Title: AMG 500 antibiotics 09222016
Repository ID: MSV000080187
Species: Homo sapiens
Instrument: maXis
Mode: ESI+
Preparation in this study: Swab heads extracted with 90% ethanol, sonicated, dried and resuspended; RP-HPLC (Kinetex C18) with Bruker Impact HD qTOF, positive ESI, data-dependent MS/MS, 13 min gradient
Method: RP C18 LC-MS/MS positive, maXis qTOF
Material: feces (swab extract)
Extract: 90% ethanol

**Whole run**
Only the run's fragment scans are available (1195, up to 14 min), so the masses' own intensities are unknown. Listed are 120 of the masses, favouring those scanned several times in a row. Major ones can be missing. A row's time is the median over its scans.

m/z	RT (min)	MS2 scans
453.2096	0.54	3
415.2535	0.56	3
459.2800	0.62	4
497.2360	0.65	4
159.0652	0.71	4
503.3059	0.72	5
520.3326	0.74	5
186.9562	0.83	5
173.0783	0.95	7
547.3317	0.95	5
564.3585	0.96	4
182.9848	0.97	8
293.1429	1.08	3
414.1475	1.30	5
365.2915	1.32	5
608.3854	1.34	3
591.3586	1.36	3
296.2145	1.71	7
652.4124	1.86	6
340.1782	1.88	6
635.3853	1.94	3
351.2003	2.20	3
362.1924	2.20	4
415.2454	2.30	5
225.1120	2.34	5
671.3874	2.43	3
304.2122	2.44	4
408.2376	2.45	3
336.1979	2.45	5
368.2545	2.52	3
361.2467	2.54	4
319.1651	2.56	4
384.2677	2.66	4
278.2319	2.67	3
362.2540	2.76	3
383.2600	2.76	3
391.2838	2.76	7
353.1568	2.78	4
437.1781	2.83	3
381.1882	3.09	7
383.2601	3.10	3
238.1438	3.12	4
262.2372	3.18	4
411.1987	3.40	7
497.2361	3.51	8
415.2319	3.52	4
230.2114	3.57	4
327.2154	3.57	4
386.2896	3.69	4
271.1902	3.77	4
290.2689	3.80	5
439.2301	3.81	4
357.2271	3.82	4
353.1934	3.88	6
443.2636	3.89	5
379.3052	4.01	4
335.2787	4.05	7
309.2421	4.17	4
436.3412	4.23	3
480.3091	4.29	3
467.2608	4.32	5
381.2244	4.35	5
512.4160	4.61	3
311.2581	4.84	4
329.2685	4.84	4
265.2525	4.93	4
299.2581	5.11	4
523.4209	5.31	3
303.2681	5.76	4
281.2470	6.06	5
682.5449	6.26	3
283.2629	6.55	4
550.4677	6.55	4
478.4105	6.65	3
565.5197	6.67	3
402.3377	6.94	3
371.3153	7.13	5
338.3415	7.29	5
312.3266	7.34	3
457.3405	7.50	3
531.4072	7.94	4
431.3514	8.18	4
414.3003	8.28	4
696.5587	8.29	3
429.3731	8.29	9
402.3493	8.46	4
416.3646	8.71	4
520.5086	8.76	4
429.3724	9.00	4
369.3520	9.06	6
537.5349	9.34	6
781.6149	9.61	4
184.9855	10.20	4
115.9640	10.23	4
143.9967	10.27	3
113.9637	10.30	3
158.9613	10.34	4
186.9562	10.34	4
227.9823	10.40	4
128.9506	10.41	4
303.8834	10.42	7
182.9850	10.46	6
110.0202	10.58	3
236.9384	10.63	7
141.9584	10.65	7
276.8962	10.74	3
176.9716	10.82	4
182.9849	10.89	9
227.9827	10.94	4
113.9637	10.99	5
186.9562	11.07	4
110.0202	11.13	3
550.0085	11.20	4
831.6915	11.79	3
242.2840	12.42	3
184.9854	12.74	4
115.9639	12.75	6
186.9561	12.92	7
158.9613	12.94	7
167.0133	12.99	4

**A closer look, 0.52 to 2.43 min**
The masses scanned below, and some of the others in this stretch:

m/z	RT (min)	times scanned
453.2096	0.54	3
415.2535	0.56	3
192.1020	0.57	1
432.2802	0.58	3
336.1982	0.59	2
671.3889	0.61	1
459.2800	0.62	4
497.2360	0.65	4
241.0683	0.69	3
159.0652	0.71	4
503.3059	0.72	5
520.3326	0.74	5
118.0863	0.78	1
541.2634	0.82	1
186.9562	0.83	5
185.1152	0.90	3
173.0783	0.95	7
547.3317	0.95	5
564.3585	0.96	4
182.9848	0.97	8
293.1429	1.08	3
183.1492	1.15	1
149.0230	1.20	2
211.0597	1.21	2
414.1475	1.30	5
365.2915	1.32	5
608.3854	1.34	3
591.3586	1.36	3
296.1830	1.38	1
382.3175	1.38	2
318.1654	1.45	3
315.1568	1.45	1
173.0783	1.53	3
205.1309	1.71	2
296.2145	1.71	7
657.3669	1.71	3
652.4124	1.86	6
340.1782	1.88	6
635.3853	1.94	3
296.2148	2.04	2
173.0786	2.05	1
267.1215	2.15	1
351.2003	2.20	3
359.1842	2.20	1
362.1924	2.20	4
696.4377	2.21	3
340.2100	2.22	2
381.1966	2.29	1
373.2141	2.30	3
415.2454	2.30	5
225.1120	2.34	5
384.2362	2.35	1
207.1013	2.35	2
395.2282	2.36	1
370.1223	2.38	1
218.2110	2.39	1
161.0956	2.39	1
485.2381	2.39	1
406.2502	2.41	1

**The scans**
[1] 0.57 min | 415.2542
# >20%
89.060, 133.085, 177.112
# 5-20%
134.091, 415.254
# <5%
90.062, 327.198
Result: C18H38O10, [M+H]+: Nonaethylene glycol or an isomer (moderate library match). OCCOCCOCCOCCOCCOCCOCCOCCOCCO.
Fragment ions:
  89.060 C4H9O2+
  133.085 C6H13O3+
  177.112 C8H17O4+
  415.254 C18H39O10+ precursor

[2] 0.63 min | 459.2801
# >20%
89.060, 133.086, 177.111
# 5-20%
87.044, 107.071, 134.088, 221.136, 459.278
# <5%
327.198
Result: Level 3: C20H42O11 | [M+H]+ | decaethylene glycol or isomer | C(COCCOCCOCCOCCOCCOCCOCCO)OCCOCCO.
Fragment ions:
  87.044 C4H7O2+
  89.060 C4H9O2+
  107.071 C4H11O3+
  133.086 C6H13O3+
  177.111 C8H17O4+
  459.278 C20H43O11+ precursor

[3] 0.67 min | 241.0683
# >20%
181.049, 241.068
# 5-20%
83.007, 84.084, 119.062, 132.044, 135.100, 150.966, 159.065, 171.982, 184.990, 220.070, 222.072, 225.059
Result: Tentatively triacetin, CC(=O)OCC(COC(C)=O)OC(C)=O (C9H14O6, [M+Na]+).

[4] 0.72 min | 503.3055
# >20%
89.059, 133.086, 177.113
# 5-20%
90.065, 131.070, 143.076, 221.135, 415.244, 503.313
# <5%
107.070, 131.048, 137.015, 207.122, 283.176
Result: Likely undecaethylene glycol, OCCOCCOCCOCCOCCOCCOCCOCCOCCOCCOCCO (C22H46O12, [M+H]+). Estimated probability 0.77. Class: Organooxygen compounds. This scan alone may not settle the call.
Fragment ions:
  89.059 C4H9O2+
  107.070 C4H11O3+
  131.070 C6H11O3+
  133.086 C6H13O3+
  177.113 C8H17O4+
  207.122 C9H19O5+
Possible structures for C22H46O12 [M+H]+ (probability):
  undecaethylene glycol, OCCOCCOCCOCCOCCOCCOCCOCCOCCOCCOCCO (77%)
  something else (23%)

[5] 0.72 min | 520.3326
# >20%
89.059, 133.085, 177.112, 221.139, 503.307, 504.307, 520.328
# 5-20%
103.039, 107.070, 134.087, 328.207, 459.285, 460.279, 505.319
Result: Appears at about the same time as scan 4, and together they fit one molecule, C22H46O12, as [M+H]+ there and [M+NH4]+ here. [M+NH4]+ of C22H46O12: undecaethylene glycol, OCCOCCOCCOCCOCCOCCOCCOCCOCCOCCOCCO. Estimated probability 0.90.
Fragment ions:
  89.059 C4H9O2+
  103.039 C4H7O3+
  107.070 C4H11O3+
  133.085 C6H13O3+
  177.112 C8H17O4+
  221.139 C10H21O5+
  503.307 C22H47O12+
  520.328 C22H50NO12+ precursor
Possible structures for C22H46O12 [M+NH4]+ (probability):
  undecaethylene glycol, OCCOCCOCCOCCOCCOCCOCCOCCOCCOCCOCCO (90%)
  something else (10%)

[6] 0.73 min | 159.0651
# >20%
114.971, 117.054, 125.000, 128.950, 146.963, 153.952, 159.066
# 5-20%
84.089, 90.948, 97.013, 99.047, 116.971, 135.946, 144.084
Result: Ion formula probably C7H11O4+. Possibly formed in the source. Some main peaks are unassigned, so the spectrum may be mixed.

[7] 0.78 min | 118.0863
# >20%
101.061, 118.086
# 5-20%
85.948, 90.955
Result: Ion formula probably C5H12NO2+. Estimated probability 0.84.
Fragment ions:
  101.061 C5H9O2+
  118.086 C5H12NO2+ precursor

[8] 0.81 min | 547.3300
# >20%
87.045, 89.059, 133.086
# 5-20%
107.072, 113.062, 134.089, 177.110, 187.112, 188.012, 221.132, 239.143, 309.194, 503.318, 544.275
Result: Likely dodecaethylene glycol, OCCOCCOCCOCCOCCOCCOCCOCCOCCOCCOCCOCCO (C24H50O13, [M+H]+). This scan alone may not settle the call. Estimated probability 0.77.
Fragment ions:
  87.045 C4H7O2+
  89.059 C4H9O2+
  133.086 C6H13O3+
  187.112 C13H15O+
  221.132 C17H17+
  239.143 C17H19O+
Possible structures for C24H50O13 [M+H]+ (probability):
  dodecaethylene glycol, OCCOCCOCCOCCOCCOCCOCCOCCOCCOCCOCCOCCO (77%)
  OCCOCCOCCOCCOCCOCCCCOCCOCCOCCOCCOCCOO (3%)
  something else (20%)

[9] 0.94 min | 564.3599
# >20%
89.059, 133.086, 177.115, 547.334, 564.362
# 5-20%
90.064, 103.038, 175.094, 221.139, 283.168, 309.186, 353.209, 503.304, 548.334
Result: Elutes with scan 8, and the two masses fit one molecule, C24H50O13, as [M+H]+ there and [M+NH4]+ here. So this ion is probably C24H54NO13+.
Fragment ions:
  103.038 C4H7O3+
  133.086 C6H13O3+
  177.115 C11H15NO+•
  221.139 C10H21O5+
  503.304 C22H47O12+
  547.334 C24H51O13+
  564.362 C24H54NO13+ precursor

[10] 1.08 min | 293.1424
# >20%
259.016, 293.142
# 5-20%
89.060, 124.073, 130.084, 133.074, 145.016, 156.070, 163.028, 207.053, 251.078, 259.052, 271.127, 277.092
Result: Low-mass fragments fit 89.060 C4H9O2+.

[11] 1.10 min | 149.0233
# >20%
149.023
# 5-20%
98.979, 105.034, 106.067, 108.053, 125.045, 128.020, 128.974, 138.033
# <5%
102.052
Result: Ion formula probably C8H5O3+.

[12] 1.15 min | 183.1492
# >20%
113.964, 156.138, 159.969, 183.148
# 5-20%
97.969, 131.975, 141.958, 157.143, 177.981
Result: Ion C10H19N2O+, likely [M+H]+ of C10H18N2O; structure open.

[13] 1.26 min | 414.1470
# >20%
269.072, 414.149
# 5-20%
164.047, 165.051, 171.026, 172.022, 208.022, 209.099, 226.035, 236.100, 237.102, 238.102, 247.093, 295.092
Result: Ion C21H24N3O4S+, likely [M+H]+ of C21H23N3O4S; structure open. This scan alone may not settle the call. Estimated probability 0.88.
Fragment ions:
  164.047 C9H8O3+•
  171.026 C11H7S+
  172.022 C10H6NS+
  209.099 C12H17OS+
  237.102 C15H13N2O+
  269.072 C12H15NO4S+•
  414.149 C21H24N3O4S+ precursor
Possible structures for C21H23N3O4S [M+H]+ (probability):
  O=C(O)COCCN1CCN(C2=Nc3ccc(O)cc3Sc3ccccc32)CC1 (in silico) (13%)
  something else (87%)

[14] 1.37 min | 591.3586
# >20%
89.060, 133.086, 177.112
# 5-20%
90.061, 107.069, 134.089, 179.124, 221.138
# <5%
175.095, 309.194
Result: [M+H]+ of C26H54O14: HO-PEG13-OH, OCCOCCOCCOCCOCCOCCOCCOCCOCCOCCOCCOCCOCCO. Estimated probability 0.91.
Fragment ions:
  89.060 C4H9O2+
  133.086 C6H13O3+
  177.112 C8H17O4+
  221.138 C10H21O5+
Possible structures for C26H54O14 [M+H]+ (probability):
  HO-PEG13-OH, OCCOCCOCCOCCOCCOCCOCCOCCOCCOCCOCCOCCOCCO (91%)
  something else (9%)

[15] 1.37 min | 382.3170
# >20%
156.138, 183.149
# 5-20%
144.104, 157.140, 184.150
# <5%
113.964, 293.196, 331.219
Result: Ion formula probably C20H40N5O2+. This ion alone may not settle the call. Estimated probability 0.54.
Fragment ions:
  156.138 C9H18NO+
  183.149 C10H19N2O+

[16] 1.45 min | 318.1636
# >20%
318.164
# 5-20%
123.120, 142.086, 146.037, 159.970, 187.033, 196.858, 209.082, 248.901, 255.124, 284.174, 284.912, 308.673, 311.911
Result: Unknown.

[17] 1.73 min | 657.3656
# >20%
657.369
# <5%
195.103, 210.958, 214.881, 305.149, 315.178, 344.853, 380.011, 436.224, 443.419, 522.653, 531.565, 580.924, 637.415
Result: Ion formula probably C28H58NaO15+. This ion alone may not settle the call.

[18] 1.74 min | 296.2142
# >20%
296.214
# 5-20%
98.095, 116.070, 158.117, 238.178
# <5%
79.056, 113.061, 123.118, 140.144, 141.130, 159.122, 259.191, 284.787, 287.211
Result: Unassigned.

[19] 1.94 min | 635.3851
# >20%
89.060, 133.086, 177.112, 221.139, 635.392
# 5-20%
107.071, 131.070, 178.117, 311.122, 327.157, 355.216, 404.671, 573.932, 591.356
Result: Likely HO-PEG14-OH, OCCOCCOCCOCCOCCOCCOCCOCCOCCOCCOCCOCCOCCOCCO (C28H58O15, [M+H]+). Estimated probability 0.85.
Fragment ions:
  89.060 C4H9O2+
  131.070 C6H11O3+
  133.086 C6H13O3+
  177.112 C8H17O4+
  591.356 C26H55O14+
  635.392 C28H59O15+ precursor
Possible structures for C28H58O15 [M+H]+ (probability):
  HO-PEG14-OH, OCCOCCOCCOCCOCCOCCOCCOCCOCCOCCOCCOCCOCCOCCO (85%)
  something else (15%)

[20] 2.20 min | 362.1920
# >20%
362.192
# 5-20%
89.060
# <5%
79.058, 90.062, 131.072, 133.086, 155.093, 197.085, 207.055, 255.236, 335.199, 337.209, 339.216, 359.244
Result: Low-mass fragments fit 133.086 C6H13O3+, 89.060 C4H9O2+.

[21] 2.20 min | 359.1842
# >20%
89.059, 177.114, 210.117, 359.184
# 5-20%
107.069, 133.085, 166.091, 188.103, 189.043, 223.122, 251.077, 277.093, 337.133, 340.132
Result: Low-mass fragments fit 89.059 C4H9O2+.

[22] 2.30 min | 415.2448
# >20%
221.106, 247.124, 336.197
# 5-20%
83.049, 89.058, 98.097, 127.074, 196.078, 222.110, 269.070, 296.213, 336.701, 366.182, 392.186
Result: Low-mass fragments fit 98.097 C6H12N+, 83.049 C5H7O+.

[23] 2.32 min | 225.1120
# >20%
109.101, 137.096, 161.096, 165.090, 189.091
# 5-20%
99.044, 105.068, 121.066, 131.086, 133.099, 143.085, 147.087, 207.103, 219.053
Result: The ion is C12H17O4+. Estimated probability 1.00.
Fragment ions:
  99.044 C5H7O2+
  109.101 C8H13+
  131.086 C10H11+
  137.096 C9H13O+
  143.085 C11H11+
  161.096 C11H13O+
  165.090 C10H13O2+
  189.091 C12H13O2+

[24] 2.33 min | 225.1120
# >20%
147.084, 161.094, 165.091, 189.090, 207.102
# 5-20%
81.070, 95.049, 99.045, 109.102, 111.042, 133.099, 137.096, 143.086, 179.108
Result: The ion is C12H17O4+. This ion alone may not settle the call. Estimated probability 0.97.
Fragment ions:
  81.070 C6H9+
  95.049 C6H7O+
  99.045 C5H7O2+
  137.096 C9H13O+
  143.086 C11H11+
  165.091 C10H13O2+
  207.102 C12H15O3+

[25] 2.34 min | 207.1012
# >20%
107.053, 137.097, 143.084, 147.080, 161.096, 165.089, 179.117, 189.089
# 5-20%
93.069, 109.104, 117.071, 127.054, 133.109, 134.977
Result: The ion is C12H15O3+.

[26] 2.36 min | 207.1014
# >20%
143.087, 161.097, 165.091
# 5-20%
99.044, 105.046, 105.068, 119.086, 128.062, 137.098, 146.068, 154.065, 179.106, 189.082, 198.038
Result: The ion is C12H15O3+. Estimated probability 0.99.
Fragment ions:
  99.044 C5H7O2+
  119.086 C9H11+
  128.062 C10H8+•
  161.097 C11H13O+
  165.091 C10H13O2+
  179.106 C11H15O2+

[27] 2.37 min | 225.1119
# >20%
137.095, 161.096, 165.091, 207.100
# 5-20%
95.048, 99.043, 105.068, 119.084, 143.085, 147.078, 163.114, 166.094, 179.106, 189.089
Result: The ion is C12H17O4+. This ion alone may not settle the call. Estimated probability 0.97.
Fragment ions:
  99.043 C5H7O2+
  137.095 C9H13O+
  143.085 C11H11+
  161.096 C11H13O+
  165.091 C10H13O2+
  179.106 C11H15O2+

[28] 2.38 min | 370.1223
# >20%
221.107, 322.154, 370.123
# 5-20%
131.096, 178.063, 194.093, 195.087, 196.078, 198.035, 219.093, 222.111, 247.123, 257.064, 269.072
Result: Ion formula probably C19H20N3O3S+. Estimated probability 0.87.
Fragment ions:
  178.063 C10H10O3+•
  194.093 C9H12N3O2+
  196.078 C10H14NOS+
  198.035 C9H10O3S+•
  221.107 C15H13N2+
  247.123 C17H15N2+
  370.123 C19H20N3O3S+ precursor

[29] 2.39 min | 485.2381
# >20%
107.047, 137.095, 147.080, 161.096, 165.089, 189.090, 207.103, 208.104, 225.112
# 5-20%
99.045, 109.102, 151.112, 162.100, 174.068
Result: Low-mass fragments fit 151.112 C10H15O+.

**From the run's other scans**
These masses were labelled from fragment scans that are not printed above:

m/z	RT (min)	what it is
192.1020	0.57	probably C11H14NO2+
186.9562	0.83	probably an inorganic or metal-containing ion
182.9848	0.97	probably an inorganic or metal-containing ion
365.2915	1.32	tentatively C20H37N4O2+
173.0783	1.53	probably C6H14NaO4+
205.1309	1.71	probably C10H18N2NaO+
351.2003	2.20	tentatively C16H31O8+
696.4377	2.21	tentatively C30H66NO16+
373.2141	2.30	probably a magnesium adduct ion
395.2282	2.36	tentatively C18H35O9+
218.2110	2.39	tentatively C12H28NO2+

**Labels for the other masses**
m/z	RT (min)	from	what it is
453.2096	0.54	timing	probably [M+K]+ of the molecule that gives 415.2535 (tentatively Nonaethylene glycol or an isomer), usually a lab contaminant
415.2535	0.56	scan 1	tentatively Nonaethylene glycol or an isomer, C18H38O10 [M+H]+, usually a lab contaminant
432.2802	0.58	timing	probably [M+NH4]+ of the molecule that gives 415.2535 (tentatively Nonaethylene glycol or an isomer), usually a lab contaminant
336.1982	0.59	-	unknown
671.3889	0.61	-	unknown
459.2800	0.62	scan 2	tentatively decaethylene glycol or an isomer, C20H42O11 [M+H]+, usually a lab contaminant
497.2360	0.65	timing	probably [M+K]+ of the molecule that gives 459.2800 (tentatively decaethylene glycol or an isomer), usually a lab contaminant
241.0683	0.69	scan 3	tentatively triacetin, C9H14O6 [M+Na]+
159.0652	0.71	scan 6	tentatively C7H11O4+ (the spectrum may be mixed)
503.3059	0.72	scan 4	likely undecaethylene glycol, C22H46O12 [M+H]+, usually a lab contaminant
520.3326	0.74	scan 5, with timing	probably [M+NH4]+ of the molecule that gives 503.3059 (likely undecaethylene glycol), usually a lab contaminant
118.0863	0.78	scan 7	tentatively C5H12NO2+
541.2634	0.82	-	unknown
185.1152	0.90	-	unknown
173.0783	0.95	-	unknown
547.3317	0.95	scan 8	likely dodecaethylene glycol, C24H50O13 [M+H]+, usually a lab contaminant
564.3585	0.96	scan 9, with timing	probably [M+NH4]+ of the molecule that gives 547.3317 (likely dodecaethylene glycol), usually a lab contaminant
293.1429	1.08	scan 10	unknown
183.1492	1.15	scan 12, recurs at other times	probably C10H18N2O [M+H]+ (perhaps background, or a peak's tail)
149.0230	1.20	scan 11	tentatively C8H5O3+
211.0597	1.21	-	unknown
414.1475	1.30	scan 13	probably C21H23N3O4S [M+H]+
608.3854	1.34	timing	probably [M+NH4]+ of the molecule that gives 591.3586 (HO-PEG13-OH), usually a lab contaminant
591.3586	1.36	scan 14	HO-PEG13-OH, C26H54O14 [M+H]+, usually a lab contaminant
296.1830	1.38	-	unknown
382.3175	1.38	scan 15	tentatively C20H40N5O2+
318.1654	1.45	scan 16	unknown
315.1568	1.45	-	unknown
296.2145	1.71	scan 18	unknown
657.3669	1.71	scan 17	tentatively C28H58NaO15+
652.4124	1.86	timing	probably [M+NH4]+ of the molecule that gives 635.3853 (likely HO-PEG14-OH), usually a lab contaminant
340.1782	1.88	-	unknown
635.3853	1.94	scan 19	likely HO-PEG14-OH, C28H58O15 [M+H]+, usually a lab contaminant
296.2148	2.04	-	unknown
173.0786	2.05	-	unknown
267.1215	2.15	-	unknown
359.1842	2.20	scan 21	unknown
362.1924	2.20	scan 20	unknown
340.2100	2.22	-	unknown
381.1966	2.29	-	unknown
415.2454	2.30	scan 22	unknown
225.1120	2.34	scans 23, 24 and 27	C12H17O4+
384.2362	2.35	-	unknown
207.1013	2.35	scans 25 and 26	probably C12H15O3+
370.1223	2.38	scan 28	tentatively C19H20N3O3S+
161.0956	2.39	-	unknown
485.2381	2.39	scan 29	unknown
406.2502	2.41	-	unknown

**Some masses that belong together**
- At 0.56 min, 3 masses probably come from one molecule, tentatively Nonaethylene glycol or an isomer (C18H38O10), usually a lab contaminant: 415.2535 [M+H]+, 432.2802 [M+NH4]+ and 453.2096 [M+K]+.
- At 0.62 min, 2 masses probably come from one molecule, tentatively decaethylene glycol or an isomer (C20H42O11), usually a lab contaminant: 459.2800 [M+H]+ and 497.2360 [M+K]+.
- At 0.72 min, 2 masses probably come from one molecule, likely undecaethylene glycol (C22H46O12), usually a lab contaminant: 503.3059 [M+H]+ and 520.3326 [M+NH4]+.
- At 0.95 min, 2 masses probably come from one molecule, likely dodecaethylene glycol (C24H50O13), usually a lab contaminant: 547.3317 [M+H]+ and 564.3585 [M+NH4]+.
- At 1.36 min, 2 masses probably come from one molecule, HO-PEG13-OH (C26H54O14), usually a lab contaminant: 591.3586 [M+H]+ and 608.3854 [M+NH4]+.
- At 1.94 min, 2 masses probably come from one molecule, likely HO-PEG14-OH (C28H58O15), usually a lab contaminant: 635.3853 [M+H]+ and 652.4124 [M+NH4]+.